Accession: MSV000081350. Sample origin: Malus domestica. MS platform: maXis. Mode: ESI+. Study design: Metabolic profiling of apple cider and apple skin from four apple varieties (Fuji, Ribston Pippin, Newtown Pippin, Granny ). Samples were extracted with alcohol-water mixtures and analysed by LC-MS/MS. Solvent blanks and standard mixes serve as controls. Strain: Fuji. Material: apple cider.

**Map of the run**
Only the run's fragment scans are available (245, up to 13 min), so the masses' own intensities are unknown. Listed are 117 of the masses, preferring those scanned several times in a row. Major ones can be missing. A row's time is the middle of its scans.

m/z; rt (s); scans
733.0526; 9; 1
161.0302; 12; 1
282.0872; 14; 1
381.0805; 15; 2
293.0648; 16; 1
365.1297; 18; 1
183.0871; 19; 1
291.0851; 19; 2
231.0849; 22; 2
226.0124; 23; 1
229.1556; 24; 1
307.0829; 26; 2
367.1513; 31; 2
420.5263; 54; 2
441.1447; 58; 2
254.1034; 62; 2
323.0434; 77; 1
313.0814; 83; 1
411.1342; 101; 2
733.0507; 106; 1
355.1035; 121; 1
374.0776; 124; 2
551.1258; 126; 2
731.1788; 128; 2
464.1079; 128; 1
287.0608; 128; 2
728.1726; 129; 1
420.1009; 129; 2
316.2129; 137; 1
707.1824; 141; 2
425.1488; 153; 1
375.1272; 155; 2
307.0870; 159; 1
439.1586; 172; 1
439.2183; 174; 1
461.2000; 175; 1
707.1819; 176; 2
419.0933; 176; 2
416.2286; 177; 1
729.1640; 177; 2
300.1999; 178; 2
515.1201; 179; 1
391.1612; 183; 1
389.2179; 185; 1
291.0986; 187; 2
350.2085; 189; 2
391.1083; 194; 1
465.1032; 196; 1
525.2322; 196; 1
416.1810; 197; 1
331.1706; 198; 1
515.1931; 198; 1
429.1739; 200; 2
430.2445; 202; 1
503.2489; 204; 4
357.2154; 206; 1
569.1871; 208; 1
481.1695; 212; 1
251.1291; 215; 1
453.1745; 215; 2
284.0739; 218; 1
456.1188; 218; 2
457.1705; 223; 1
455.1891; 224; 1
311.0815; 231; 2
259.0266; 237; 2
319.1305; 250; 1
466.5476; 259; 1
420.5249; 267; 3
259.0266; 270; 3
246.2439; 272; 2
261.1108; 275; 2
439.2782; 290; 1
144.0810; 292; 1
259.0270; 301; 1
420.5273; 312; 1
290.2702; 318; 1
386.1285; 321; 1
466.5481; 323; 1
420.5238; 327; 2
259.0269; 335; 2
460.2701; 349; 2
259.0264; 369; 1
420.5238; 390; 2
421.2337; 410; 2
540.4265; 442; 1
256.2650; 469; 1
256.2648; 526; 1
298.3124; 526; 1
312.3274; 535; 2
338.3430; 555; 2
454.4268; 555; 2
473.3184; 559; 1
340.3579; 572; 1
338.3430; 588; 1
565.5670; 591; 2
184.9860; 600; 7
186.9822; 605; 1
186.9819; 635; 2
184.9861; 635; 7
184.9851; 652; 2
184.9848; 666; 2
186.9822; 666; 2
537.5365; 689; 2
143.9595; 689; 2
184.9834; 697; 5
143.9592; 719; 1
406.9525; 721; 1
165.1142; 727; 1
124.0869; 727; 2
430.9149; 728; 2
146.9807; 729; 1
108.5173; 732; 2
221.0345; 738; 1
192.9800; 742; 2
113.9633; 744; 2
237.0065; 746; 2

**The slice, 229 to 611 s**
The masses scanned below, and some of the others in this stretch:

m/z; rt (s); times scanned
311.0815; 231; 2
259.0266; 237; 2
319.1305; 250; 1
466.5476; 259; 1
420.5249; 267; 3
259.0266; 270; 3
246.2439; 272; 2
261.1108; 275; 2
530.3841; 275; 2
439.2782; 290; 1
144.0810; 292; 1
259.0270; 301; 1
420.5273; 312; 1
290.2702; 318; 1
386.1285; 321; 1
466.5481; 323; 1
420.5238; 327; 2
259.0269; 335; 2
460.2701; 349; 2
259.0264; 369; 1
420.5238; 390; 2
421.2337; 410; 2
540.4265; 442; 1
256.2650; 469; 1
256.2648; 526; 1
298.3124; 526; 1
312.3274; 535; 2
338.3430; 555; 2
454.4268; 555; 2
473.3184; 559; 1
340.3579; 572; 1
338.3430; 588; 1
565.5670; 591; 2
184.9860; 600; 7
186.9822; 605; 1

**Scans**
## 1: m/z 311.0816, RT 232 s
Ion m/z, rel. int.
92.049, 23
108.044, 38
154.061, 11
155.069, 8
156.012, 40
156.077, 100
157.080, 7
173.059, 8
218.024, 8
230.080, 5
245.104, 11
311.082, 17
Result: Likely Sulfadimethoxine, COc1cc(NS(=O)(=O)c2ccc(N)cc2)nc(OC)n1 (C12H14N4O4S, [M+H]+). Estimated probability 0.79. Class: Benzene and substituted derivatives.
Peaks:
92.049: C6H6N+ (*c1ccc(N)cc1)
108.044: C6H6NO+
154.061: C6H8N3O2+ (*Nc1cc(OC)nc(OC)n1)
156.012: C6H6NO2S+ (*S(=O)(=O)c1ccc(N)cc1)
156.077: C6H10N3O2+ (*Nc1cc(OC)nc(OC)n1)
218.024: C6H8N3O4S+ (*S(=O)(=O)Nc1cc(OC)nc(OC)n1)
245.104: C12H13N4O2+ (H2O2S lost)
311.082: precursor
Structure candidates for C12H14N4O4S [M+H]+, most likely first:
Sulfadimethoxine, COc1cc(NS(=O)(=O)c2ccc(N)cc2)nc(OC)n1 0.79
sulphamoprine, COc1cc(OC)nc(NS(=O)(=O)c2ccc(N)cc2)n1 0.09
Sulfadoxine, COc1ncnc(NS(=O)(=O)c2ccc(N)cc2)c1OC 0.05
something else 0.07

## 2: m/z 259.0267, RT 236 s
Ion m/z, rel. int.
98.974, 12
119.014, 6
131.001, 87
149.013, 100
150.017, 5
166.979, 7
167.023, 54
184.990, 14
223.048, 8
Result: Likely metal adduct ion. Estimated probability 0.82.

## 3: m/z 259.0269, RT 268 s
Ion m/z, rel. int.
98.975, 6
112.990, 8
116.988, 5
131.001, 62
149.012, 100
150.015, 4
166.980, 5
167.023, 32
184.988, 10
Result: Likely metal adduct ion. Estimated probability 0.82.

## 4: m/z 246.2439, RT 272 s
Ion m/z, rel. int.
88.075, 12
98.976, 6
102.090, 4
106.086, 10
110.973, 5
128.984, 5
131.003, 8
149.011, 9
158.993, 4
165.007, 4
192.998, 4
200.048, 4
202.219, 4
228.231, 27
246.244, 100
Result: The ion is C14H32NO2+. A better scan would help confirm this.

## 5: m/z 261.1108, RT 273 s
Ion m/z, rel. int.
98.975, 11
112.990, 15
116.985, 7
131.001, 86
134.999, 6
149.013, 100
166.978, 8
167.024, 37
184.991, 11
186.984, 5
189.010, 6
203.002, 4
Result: Reads as calcium adduct ion (CaC7H22N2O4Na+). Estimated probability 0.60.

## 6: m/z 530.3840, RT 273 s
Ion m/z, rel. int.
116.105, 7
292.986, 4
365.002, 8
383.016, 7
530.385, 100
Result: Ion formula probably C32H52NO5+.

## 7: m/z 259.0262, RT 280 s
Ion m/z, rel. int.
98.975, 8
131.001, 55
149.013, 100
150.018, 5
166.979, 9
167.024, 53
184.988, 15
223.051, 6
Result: Likely metal adduct ion. Estimated probability 0.82.

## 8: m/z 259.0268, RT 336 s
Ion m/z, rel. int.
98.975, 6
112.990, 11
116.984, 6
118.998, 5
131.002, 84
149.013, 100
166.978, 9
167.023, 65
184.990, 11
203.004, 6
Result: Likely metal adduct ion. Estimated probability 0.82.

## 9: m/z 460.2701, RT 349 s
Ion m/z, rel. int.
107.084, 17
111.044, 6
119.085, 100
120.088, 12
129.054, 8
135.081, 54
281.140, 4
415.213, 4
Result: By mass alone: 119.085 C9H11+. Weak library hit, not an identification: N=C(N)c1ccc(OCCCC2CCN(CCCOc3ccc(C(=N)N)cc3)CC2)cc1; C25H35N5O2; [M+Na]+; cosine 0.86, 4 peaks.

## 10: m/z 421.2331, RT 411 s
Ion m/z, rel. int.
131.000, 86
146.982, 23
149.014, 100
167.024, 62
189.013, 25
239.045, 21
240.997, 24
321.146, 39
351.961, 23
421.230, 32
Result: Likely Tri(butoxyethyl)phosphate, CCCCOCCOP(=O)(OCCOCCCC)OCCOCCCC (C18H39O7P, [M+Na]+). Estimated probability 0.81.
Peaks:
146.982: C2H5NaO4P+
321.146: C12H27NaO6P+
421.230: precursor
Structure candidates for C18H39O7P [M+Na]+, most likely first:
Tri(butoxyethyl)phosphate, CCCCOCCOP(=O)(OCCOCCCC)OCCOCCCC 0.81
something else 0.19

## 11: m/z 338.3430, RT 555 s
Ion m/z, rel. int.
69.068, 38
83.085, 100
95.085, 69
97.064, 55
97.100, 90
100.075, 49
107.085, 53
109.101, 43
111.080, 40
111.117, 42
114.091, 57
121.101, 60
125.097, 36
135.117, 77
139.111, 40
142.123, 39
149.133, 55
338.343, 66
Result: Likely formula C22H43NO ([M+H]+, ion C22H44NO+). Estimated probability 0.96.
Peaks:
83.085: C6H11+
95.085: C7H11+
97.064: C6H9O+
97.100: C7H13+
100.075: C5H10NO+
107.085: C8H11+
109.101: C8H13+
111.080: C7H11O+
111.117: C8H15+
114.091: C6H12NO+
121.101: C9H13+
125.097: C8H13O+
135.117: C10H15+
139.111: C9H15O+
142.123: C8H16NO+
149.133: C11H17+
338.343: precursor

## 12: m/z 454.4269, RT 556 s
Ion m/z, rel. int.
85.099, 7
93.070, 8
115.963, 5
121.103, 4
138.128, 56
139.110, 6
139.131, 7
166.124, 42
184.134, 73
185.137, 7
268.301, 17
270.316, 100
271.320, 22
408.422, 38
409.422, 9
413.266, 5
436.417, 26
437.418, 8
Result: Tentatively 10-(octadecylamino)-10-oxodecanoic acid, CCCCCCCCCCCCCCCCCCNC(=O)CCCCCCCCC(=O)O or a related isomer (C28H55NO3, [M+H]+). Estimated probability 0.69.
Peaks:
93.070: C7H9+
138.128: C9H16N+
166.124: C10H16NO+
184.134: C10H18NO2+
268.301: C18H38N+
270.316: C18H40N+
408.422: C27H54NO+ (CH2O2 lost)
436.417: C28H54NO2+ (H2O lost)

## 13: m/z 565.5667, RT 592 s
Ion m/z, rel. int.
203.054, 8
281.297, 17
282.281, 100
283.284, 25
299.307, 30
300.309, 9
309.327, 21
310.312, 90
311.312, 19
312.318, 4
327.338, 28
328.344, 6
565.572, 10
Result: Likely N-[2-(hexadecanoylamino)ethyl]octadecanamide, CCCCCCCCCCCCCCCCCC(=O)NCCNC(=O)CCCCCCCCCCCCCCC or a close isomer (C36H72N2O2, [M+H]+). Estimated probability 0.73.
Peaks:
281.297: C18H37N2+
282.281: C18H36NO+
299.307: C18H39N2O+
309.327: C20H41N2+
310.312: C20H40NO+
327.338: C20H43N2O+
565.572: precursor

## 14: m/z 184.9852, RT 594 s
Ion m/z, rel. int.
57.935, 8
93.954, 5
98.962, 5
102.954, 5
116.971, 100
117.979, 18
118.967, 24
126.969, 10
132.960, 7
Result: Likely inorganic or metal-containing ion. Estimated probability 0.80.

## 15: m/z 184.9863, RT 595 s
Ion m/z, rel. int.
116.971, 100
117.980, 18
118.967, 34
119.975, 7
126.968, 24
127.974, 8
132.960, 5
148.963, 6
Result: Likely inorganic or metal-containing ion. Estimated probability 0.80.

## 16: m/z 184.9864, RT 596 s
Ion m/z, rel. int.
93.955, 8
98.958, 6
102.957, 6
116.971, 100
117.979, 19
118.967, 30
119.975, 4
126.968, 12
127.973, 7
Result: Likely inorganic or metal-containing ion. Estimated probability 0.80.

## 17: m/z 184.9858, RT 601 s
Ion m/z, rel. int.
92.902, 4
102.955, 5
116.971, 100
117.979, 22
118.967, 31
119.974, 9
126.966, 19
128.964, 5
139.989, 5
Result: Likely inorganic or metal-containing ion. Estimated probability 0.80.

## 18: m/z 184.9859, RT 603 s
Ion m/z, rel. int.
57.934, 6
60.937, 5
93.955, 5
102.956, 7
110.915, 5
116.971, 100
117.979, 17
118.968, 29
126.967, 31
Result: Likely inorganic or metal-containing ion. Estimated probability 0.80.

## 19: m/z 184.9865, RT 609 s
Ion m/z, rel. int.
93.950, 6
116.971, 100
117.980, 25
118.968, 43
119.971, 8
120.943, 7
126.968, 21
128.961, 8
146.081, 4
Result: Likely inorganic or metal-containing ion. Estimated probability 0.80.

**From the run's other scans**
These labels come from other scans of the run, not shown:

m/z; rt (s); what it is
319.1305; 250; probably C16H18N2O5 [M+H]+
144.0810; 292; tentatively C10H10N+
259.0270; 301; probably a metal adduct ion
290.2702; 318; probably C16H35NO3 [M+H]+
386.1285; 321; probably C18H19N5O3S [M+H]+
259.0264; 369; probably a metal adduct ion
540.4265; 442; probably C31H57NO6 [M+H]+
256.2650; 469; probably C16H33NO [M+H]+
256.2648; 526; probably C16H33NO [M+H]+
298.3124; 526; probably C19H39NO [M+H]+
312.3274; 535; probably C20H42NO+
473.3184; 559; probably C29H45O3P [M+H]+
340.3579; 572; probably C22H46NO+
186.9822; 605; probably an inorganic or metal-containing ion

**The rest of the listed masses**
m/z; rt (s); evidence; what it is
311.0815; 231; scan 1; likely Sulfadimethoxine, C12H14N4O4S [M+H]+, often an added standard
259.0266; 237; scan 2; probably a metal adduct ion
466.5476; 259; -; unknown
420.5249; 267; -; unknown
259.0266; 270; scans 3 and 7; probably a metal adduct ion
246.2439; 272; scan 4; probably C14H32NO2+
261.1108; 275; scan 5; probably a calcium adduct ion
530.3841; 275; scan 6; tentatively C32H52NO5+
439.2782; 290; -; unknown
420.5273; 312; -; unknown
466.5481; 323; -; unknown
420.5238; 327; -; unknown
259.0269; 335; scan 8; probably a metal adduct ion
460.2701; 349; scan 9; unknown
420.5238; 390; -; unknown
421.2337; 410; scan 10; likely Tri(butoxyethyl)phosphate, C18H39O7P [M+Na]+, usually a lab contaminant
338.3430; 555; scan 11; probably C22H43NO [M+H]+
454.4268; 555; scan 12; tentatively 10-(octadecylamino)-10-oxodecanoic acid or an isomer, C28H55NO3 [M+H]+, usually a lab contaminant
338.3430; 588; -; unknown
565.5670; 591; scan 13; likely N-[2-(hexadecanoylamino)ethyl]octadecanamide or an isomer, C36H72N2O2 [M+H]+, usually a lab contaminant
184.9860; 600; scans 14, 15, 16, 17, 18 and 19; probably an inorganic or metal-containing ion